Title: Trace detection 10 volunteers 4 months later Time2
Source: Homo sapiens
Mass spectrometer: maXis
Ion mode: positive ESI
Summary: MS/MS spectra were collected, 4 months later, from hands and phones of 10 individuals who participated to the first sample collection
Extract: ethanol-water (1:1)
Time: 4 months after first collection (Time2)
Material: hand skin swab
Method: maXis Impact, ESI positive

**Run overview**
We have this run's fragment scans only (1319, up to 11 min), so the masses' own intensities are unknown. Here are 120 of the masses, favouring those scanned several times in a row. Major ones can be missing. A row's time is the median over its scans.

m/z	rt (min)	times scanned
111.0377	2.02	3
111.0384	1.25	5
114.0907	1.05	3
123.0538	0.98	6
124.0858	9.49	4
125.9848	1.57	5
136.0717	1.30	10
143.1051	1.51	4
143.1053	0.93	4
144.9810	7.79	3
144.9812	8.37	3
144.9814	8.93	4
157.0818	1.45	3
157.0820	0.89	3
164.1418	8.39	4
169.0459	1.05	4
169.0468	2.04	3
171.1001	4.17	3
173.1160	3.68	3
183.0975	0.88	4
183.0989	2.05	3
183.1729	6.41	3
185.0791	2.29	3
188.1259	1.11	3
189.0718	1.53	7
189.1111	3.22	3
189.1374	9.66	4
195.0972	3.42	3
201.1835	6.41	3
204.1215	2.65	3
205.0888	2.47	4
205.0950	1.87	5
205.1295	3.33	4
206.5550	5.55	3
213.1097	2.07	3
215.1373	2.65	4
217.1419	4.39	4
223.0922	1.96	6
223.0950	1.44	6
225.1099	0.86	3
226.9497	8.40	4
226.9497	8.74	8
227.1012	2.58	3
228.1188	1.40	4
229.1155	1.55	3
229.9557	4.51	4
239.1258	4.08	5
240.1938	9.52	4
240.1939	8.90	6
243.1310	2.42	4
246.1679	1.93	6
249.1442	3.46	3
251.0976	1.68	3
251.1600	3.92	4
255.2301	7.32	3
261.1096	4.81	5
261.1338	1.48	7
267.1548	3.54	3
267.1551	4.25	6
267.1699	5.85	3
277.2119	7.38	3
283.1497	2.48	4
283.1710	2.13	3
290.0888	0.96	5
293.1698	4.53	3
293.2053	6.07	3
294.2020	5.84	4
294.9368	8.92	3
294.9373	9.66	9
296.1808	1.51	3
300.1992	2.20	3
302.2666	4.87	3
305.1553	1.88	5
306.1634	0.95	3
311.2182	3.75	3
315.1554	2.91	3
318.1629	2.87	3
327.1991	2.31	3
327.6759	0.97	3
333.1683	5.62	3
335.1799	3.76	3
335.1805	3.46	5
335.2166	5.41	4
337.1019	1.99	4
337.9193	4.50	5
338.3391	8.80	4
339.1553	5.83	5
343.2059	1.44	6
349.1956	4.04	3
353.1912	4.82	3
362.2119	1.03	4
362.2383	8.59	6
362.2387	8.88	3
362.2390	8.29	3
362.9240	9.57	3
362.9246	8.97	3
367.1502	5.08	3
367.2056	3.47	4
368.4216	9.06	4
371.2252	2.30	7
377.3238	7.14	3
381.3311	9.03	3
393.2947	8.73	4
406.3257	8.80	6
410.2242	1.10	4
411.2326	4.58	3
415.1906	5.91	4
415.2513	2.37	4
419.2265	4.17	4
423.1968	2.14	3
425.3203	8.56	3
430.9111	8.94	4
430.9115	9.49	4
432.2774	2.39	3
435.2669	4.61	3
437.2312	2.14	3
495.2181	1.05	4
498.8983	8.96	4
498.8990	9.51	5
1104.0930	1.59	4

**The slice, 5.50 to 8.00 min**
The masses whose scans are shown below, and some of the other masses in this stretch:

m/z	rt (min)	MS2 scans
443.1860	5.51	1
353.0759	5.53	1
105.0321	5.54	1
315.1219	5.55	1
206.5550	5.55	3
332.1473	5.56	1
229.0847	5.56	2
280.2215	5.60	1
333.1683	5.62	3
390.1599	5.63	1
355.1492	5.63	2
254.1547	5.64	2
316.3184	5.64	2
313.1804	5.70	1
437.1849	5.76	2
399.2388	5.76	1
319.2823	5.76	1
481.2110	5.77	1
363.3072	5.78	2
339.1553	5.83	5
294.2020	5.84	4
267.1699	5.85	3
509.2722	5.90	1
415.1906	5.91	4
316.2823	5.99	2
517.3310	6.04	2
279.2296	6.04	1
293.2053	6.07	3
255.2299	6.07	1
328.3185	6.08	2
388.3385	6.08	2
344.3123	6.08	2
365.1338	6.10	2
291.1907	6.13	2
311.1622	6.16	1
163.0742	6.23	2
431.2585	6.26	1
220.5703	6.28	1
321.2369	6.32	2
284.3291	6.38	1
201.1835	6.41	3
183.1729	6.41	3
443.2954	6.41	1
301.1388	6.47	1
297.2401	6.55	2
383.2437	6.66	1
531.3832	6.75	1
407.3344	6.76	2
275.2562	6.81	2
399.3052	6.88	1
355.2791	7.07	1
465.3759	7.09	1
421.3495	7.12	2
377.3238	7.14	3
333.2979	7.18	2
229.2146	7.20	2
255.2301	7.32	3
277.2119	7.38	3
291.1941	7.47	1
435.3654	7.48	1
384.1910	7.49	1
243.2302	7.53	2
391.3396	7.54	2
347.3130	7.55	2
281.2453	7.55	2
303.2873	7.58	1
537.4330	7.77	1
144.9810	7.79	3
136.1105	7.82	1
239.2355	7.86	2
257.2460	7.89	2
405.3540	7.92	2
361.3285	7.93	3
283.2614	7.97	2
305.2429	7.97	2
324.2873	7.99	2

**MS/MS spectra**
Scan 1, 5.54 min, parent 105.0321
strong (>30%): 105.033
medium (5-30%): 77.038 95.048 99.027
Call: Best ion formula, uncertain: C7H5O+. May be an in-source fragment.

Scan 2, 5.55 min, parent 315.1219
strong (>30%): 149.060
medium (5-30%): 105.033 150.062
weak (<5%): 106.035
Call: [M+H]+ of C18H18O5, probably Diethylene glycol dibenzoate, O=C(OCCOCCOC(=O)c1ccccc1)c1ccccc1. This scan alone may not settle the call. (p = 0.77).
Peaks:
105.033 C7H5O+ benzoyl
149.060 C9H9O2+ loss of C9H10O3
Chance of each structure for C18H18O5 [M+H]+:
Diethylene glycol dibenzoate, O=C(OCCOCCOC(=O)c1ccccc1)c1ccccc1, p=77%
something else, p=23%

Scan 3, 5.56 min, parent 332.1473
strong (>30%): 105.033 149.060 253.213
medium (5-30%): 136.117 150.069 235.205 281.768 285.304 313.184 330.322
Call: Appears at about the same time as scan 2, and the two masses fit one molecule, C18H18O5, as [M+H]+ there and [M+NH4]+ here. That would make the ion C18H22NO5+.

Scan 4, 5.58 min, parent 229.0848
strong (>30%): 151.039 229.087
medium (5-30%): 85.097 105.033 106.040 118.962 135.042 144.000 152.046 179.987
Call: Tentatively oxybenzone, COc1ccc(C(=O)c2ccccc2)c(O)c1 or a related isomer (C14H12O3, [M+H]+).

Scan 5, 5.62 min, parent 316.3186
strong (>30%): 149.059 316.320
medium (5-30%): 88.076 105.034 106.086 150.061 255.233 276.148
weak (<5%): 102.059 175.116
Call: Best ion formula, uncertain: C19H42NO2+. This scan alone may not settle the call.

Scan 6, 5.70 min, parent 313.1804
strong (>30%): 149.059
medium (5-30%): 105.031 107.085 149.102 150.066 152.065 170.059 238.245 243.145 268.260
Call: Best ion formula, uncertain: C20H25O3+. Some main peaks are unassigned, so the spectrum may be mixed.

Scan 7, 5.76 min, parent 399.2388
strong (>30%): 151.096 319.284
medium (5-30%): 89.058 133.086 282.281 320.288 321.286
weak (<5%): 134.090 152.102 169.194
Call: Tentatively 2-[2-(2-dodecoxyethoxy)ethoxy]ethyl hydrogen sulfate, CCCCCCCCCCCCOCCOCCOCCOS(=O)(=O)O or a related isomer (C18H38O7S, [M+H]+). (p = 0.53). Class: Organic sulfuric acids and derivatives.
Peaks:
89.058 C4H9O2+
133.086 C6H13O3+
151.096 C6H15O4+
169.194 C12H25+
319.284 C18H39O4+ loss of SO3

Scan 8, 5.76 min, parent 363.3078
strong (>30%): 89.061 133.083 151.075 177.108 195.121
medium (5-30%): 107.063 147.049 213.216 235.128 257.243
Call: Best ion formula, uncertain: C20H43O5+. Some main peaks are unassigned, so the spectrum may be mixed.

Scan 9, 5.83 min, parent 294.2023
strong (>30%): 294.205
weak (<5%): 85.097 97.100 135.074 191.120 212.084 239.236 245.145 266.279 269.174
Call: Best ion formula, uncertain: C15H29NNaO3+. This ion alone may not settle the call.

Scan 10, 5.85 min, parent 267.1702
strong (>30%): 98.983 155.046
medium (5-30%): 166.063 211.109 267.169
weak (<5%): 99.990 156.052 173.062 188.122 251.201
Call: [M+H]+ of C12H27O4P, probably Tributyl phosphate, CCCCOP(=O)(OCCCC)OCCCC. (p = 0.88). Class: Organic phosphoric acids and derivatives.
Peaks:
98.983 H4O4P+ loss of C12H24
155.046 C4H12O4P+ loss of C8H16
211.109 C8H20O4P+ loss of C4H8
267.169 precursor
Chance of each structure for C12H27O4P [M+H]+:
Tributyl phosphate, CCCCOP(=O)(OCCCC)OCCCC, p=88%
something else, p=12%

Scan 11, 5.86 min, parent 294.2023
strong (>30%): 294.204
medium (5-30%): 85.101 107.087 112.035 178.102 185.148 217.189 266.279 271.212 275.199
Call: Best ion formula, uncertain: C15H29NNaO3+. This ion alone may not settle the call.

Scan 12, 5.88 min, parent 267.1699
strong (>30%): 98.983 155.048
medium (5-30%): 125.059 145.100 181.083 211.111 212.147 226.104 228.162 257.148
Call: Tentatively Tributyl phosphate, CCCCOP(=O)(OCCCC)OCCCC (C12H27O4P, [M+H]+). (p = 0.58). Class: Organic phosphoric acids and derivatives.
Peaks:
98.983 H4O4P+ loss of C12H24
145.100 C11H13+
155.048 C4H12O4P+ loss of C8H16
211.111 C8H20O4P+ loss of C4H8
Chance of each structure for C12H27O4P [M+H]+:
Tributyl phosphate, CCCCOP(=O)(OCCCC)OCCCC, p=58%
Triisobutyl phosphate, CC(C)COP(=O)(OCC(C)C)OCC(C)C, p=5%
something else, p=37%

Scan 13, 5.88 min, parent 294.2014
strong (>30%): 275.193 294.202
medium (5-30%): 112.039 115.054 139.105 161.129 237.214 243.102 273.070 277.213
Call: Ion formula C15H29NNaO3+; adduct and structure open. This ion alone may not settle the call.

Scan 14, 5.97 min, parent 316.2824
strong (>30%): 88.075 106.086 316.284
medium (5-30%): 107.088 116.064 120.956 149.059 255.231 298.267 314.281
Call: Likely formula C18H37NO3 ([M+H]+, ion C18H38NO3+). (p = 0.79).
Peaks:
88.075 C4H10NO+
106.086 C4H12NO2+
255.231 C16H31O2+ loss of C2H7NO
316.284 precursor
Chance of each structure for C18H37NO3 [M+H]+:
N,N-bis(2-hydroxyethyl)tetradecanamide, CCCCCCCCCCCCCC(=O)N(CCO)CCO, p=38%
something else, p=62%

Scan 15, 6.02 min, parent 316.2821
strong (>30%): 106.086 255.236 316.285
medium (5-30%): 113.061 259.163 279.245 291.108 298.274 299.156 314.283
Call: Best ion formula, uncertain: C18H38NO3+. This scan alone may not settle the call. Some main peaks are unassigned, so the spectrum may be mixed.

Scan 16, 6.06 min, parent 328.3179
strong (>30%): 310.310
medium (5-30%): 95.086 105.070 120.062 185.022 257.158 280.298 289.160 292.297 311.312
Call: Best ion formula, uncertain: C20H42NO2+. (p = 0.61).
Peaks:
95.086 C7H11+
105.070 C8H9+
280.298 C19H38N+ loss of CH4O2
292.297 C20H38N+ loss of 2 H2O
310.310 C20H40NO+ loss of H2O

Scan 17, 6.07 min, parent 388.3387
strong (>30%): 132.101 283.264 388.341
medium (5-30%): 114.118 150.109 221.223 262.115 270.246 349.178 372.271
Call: Best ion formula, uncertain: C22H46NO4+. This scan alone may not settle the call.

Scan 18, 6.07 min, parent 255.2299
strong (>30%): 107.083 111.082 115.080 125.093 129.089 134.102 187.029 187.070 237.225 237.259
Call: Best ion formula, uncertain: C16H31O2+. Some main peaks are unassigned, so the spectrum may be mixed.

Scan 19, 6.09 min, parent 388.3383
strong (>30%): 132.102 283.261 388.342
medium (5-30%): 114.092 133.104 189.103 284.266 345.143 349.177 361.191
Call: Best ion formula, uncertain: C22H46NO4+. This scan alone may not settle the call.

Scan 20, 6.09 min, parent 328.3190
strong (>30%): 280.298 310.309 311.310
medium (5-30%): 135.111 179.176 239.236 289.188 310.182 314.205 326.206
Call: Best ion formula, uncertain: C20H42NO2+.

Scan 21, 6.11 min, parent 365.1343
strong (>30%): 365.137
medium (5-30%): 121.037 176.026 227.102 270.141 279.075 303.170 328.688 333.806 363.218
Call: Best ion formula, uncertain: C20H22NaO5+. This ion alone may not settle the call.

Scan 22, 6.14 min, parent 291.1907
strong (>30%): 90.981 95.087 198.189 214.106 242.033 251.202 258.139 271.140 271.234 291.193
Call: Best ion formula, uncertain: C16H28NaO3+. This ion alone may not settle the call. Some main peaks are unassigned, so the spectrum may be mixed.

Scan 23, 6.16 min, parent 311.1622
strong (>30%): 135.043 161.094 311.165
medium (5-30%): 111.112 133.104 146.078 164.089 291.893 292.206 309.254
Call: Tentatively Avobenzone, COc1ccc(C(=O)CC(=O)c2ccc(C(C)(C)C)cc2)cc1 (C20H22O3, [M+H]+). Some main peaks are unassigned, so the spectrum may be mixed.

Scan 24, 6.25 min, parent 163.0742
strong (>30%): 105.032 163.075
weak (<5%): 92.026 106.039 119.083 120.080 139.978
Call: Ion formula C10H11O2+; adduct and structure open. This scan alone may not settle the call. (p = 0.93).
Peaks:
105.032 C7H5O+ loss of C3H6O
163.075 precursor
Chance of each structure:
Allyl benzoate, C=CCOC(=O)c1ccccc1 as [M+H]+, p=30%
Benzoylacetone, CC(=O)CC(=O)c1ccccc1 as [M+H]+, p=9%
3-hydroxypropyl benzoate, O=C(OCCCO)c1ccccc1 as [M+H-H2O]+, p=5%
something else, p=56%

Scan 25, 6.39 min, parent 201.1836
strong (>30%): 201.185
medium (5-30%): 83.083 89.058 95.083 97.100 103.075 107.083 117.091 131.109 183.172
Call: Best ion formula, uncertain: C12H25O2+.

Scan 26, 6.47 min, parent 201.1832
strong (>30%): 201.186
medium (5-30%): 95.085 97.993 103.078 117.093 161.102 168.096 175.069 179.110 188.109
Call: Best ion formula, uncertain: C12H25O2+. This scan alone may not settle the call. Some main peaks are unassigned, so the spectrum may be mixed.

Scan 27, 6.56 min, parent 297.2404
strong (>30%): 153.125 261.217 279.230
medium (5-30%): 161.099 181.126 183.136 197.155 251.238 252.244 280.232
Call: Best ion formula, uncertain: C18H33O3+.

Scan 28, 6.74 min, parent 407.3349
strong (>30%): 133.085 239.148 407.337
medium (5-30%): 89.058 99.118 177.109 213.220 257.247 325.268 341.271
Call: Tentatively Laureth-5, CCCCCCCCCCCCOCCOCCOCCOCCOCCO or a related isomer (C22H46O6, [M+H]+). (p = 0.62). Class: Organooxygen compounds.
Peaks:
99.118 C7H15+
213.220 C14H29O+ loss of C8H18O5
239.148 C10H23O6+ loss of C12H24
257.247 C16H33O2+ loss of C6H14O4
341.271 C20H37O4+
407.337 precursor

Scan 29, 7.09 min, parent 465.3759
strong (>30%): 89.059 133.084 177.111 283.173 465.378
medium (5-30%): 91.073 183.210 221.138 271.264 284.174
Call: Likely formula C25H52O7 ([M+H]+, ion C25H53O7+). (p = 0.93).
Peaks:
183.210 C13H27+
271.264 C17H35O2+ loss of C8H18O5
283.173 C12H27O7+ loss of C13H26
465.378 precursor
Chance of each structure for C25H52O7 [M+H]+:
CCCCCCCCCCCCCOCCOCCOCCOCCOCCOCCO, p=34%
CC(C)CCCCCCCCCCOCCOCCOCCOCCOCCOCCO, p=13%
something else, p=53%

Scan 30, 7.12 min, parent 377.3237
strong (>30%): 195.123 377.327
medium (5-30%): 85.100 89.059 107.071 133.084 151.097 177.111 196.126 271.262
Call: Likely formula C21H44O5 ([M+H]+, ion C21H45O5+). (p = 0.94). Class: Organooxygen compounds.
Peaks:
85.100 C6H13+
107.071 C4H11O3+
151.097 C6H15O4+
195.123 C8H19O5+ loss of C13H26
271.262 C17H35O2+ loss of C4H10O3
377.327 precursor
Chance of each structure for C21H44O5 [M+H]+:
2-[2-[2-(2-tridecoxyethoxy)ethoxy]ethoxy]ethanol, CCCCCCCCCCCCCOCCOCCOCCOCCO, p=43%
2-[2-[2-[2-(11-methyldodecoxy)ethoxy]ethoxy]ethoxy]ethanol, CC(C)CCCCCCCCCCOCCOCCOCCOCCO, p=5%
something else, p=52%

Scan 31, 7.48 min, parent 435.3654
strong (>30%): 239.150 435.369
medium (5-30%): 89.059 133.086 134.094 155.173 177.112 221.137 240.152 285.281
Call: Likely formula C24H50O6 ([M+H]+, ion C24H51O6+). (p = 0.94). Class: Organooxygen compounds.
Peaks:
239.150 C10H23O6+ loss of C14H28
285.281 C18H37O2+ loss of C6H14O4
435.369 precursor
Chance of each structure for C24H50O6 [M+H]+:
CCCCCCCCCCCCCCOCCOCCOCCOCCOCCO, p=47%
something else, p=53%

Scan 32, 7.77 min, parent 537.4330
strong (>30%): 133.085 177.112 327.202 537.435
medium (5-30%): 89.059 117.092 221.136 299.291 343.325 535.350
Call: Likely formula C29H60O8 ([M+H]+, ion C29H61O8+). (p = 0.91). Class: Organooxygen compounds.
Peaks:
117.092 C6H13O2+
299.291 C19H39O2+
327.202 C14H31O8+
537.435 precursor
Chance of each structure for C29H60O8 [M+H]+:
CCCCCCCCCCCCCCCOCCOCCOCCOCCOCCOCCOCCO, p=29%
something else, p=71%

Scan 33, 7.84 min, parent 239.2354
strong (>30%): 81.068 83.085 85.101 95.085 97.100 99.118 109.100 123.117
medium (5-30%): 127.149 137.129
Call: Ion formula C16H31O+; adduct and structure open. (p = 1.00). Class: Fatty Acyls.
Peaks:
81.068 C6H9+ loss of C10H22O
83.085 C6H11+ loss of C10H20O
85.101 C6H13+ loss of C10H18O
95.085 C7H11+ loss of C9H20O
97.100 C7H13+ loss of C9H18O
99.118 C7H15+ loss of C9H16O
109.100 C8H13+ loss of C8H18O
123.117 C9H15+ loss of C7H16O
127.149 C9H19+ loss of C7H12O

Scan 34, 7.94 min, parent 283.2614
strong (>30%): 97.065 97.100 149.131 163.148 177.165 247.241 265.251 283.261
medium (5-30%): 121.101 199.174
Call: Ion formula C18H35O2+; adduct and structure open. (p = 0.93). Class: Fatty Acyls.
Peaks:
97.065 C6H9O+ loss of C12H26O
97.100 C7H13+ loss of C11H22O2
121.101 C9H13+
149.131 C11H17+
247.241 C18H31+ loss of 2 H2O
265.251 C18H33O+ loss of H2O
283.261 precursor

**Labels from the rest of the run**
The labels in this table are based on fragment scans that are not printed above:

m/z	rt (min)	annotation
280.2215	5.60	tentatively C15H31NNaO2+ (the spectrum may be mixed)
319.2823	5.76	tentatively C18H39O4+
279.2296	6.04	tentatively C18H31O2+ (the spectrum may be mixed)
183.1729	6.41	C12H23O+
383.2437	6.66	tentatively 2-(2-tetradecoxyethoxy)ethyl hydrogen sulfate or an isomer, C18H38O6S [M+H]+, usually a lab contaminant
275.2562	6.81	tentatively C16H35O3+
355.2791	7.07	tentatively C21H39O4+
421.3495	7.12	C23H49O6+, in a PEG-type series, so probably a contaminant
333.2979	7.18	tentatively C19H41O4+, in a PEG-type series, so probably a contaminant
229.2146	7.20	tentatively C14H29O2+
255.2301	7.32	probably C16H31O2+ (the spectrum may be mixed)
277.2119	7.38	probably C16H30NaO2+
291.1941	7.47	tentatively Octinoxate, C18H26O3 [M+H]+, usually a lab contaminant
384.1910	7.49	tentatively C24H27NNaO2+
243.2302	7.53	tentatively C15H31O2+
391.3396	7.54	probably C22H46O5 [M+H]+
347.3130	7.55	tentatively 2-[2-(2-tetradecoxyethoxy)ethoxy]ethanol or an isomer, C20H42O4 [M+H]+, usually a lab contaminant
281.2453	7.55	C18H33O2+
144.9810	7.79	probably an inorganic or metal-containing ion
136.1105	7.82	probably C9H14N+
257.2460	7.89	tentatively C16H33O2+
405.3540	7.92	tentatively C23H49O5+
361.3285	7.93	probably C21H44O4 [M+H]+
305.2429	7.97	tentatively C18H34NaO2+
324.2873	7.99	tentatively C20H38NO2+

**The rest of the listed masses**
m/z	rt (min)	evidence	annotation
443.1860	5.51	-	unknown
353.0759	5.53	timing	probably [M+K]+ of the molecule that gives 315.1219 (likely Diethylene glycol dibenzoate), usually a lab contaminant
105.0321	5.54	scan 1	tentatively C7H5O+
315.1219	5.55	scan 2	likely Diethylene glycol dibenzoate, C18H18O5 [M+H]+, usually a lab contaminant
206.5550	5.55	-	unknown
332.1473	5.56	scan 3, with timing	probably [M+NH4]+ of the molecule that gives 315.1219 (likely Diethylene glycol dibenzoate), usually a lab contaminant
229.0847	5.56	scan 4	tentatively oxybenzone or an isomer, C14H12O3 [M+H]+
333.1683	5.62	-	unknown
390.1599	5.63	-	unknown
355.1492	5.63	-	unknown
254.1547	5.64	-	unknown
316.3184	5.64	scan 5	tentatively C19H42NO2+
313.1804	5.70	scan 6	tentatively C20H25O3+ (the spectrum may be mixed)
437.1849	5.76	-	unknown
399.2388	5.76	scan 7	tentatively 2-[2-(2-dodecoxyethoxy)ethoxy]ethyl hydrogen sulfate or an isomer, C18H38O7S [M+H]+, usually a lab contaminant
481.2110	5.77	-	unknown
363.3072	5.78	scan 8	tentatively C20H43O5+ (the spectrum may be mixed)
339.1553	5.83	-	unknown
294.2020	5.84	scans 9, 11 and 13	tentatively C15H29NNaO3+
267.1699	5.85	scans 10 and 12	likely Tributyl phosphate, C12H27O4P [M+H]+, usually a lab contaminant
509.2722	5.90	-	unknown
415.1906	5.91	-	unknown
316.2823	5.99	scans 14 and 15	probably C18H37NO3 [M+H]+
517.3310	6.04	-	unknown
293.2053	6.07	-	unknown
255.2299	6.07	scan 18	tentatively C16H31O2+ (the spectrum may be mixed)
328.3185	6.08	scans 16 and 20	tentatively C20H42NO2+
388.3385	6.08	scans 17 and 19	tentatively C22H46NO4+
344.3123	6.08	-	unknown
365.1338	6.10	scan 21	tentatively C20H22NaO5+
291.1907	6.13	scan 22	tentatively C16H28NaO3+ (the spectrum may be mixed)
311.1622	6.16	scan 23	tentatively Avobenzone, C20H22O3 [M+H]+ (the spectrum may be mixed)
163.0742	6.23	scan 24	probably C10H11O2+
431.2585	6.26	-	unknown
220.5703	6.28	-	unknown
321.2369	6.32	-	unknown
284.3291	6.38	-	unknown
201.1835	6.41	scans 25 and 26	tentatively C12H25O2+
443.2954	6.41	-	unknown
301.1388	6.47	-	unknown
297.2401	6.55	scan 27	tentatively C18H33O3+
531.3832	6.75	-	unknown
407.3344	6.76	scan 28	tentatively Laureth-5 or an isomer, C22H46O6 [M+H]+, usually a lab contaminant
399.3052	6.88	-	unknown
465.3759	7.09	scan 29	probably C25H52O7 [M+H]+, in a PEG-type series, so probably a contaminant
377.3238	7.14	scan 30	probably C21H44O5 [M+H]+, in a PEG-type series, so probably a contaminant
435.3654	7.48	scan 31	probably C24H50O6 [M+H]+
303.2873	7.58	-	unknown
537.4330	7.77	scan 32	probably C29H60O8 [M+H]+
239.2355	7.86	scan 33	C16H31O+
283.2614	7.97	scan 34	C18H35O2+

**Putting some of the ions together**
- At 5.55 min, 3 masses probably come from one molecule, likely Diethylene glycol dibenzoate (C18H18O5), usually a lab contaminant: 315.1219 [M+H]+, 332.1473 [M+NH4]+ and 353.0759 [M+K]+.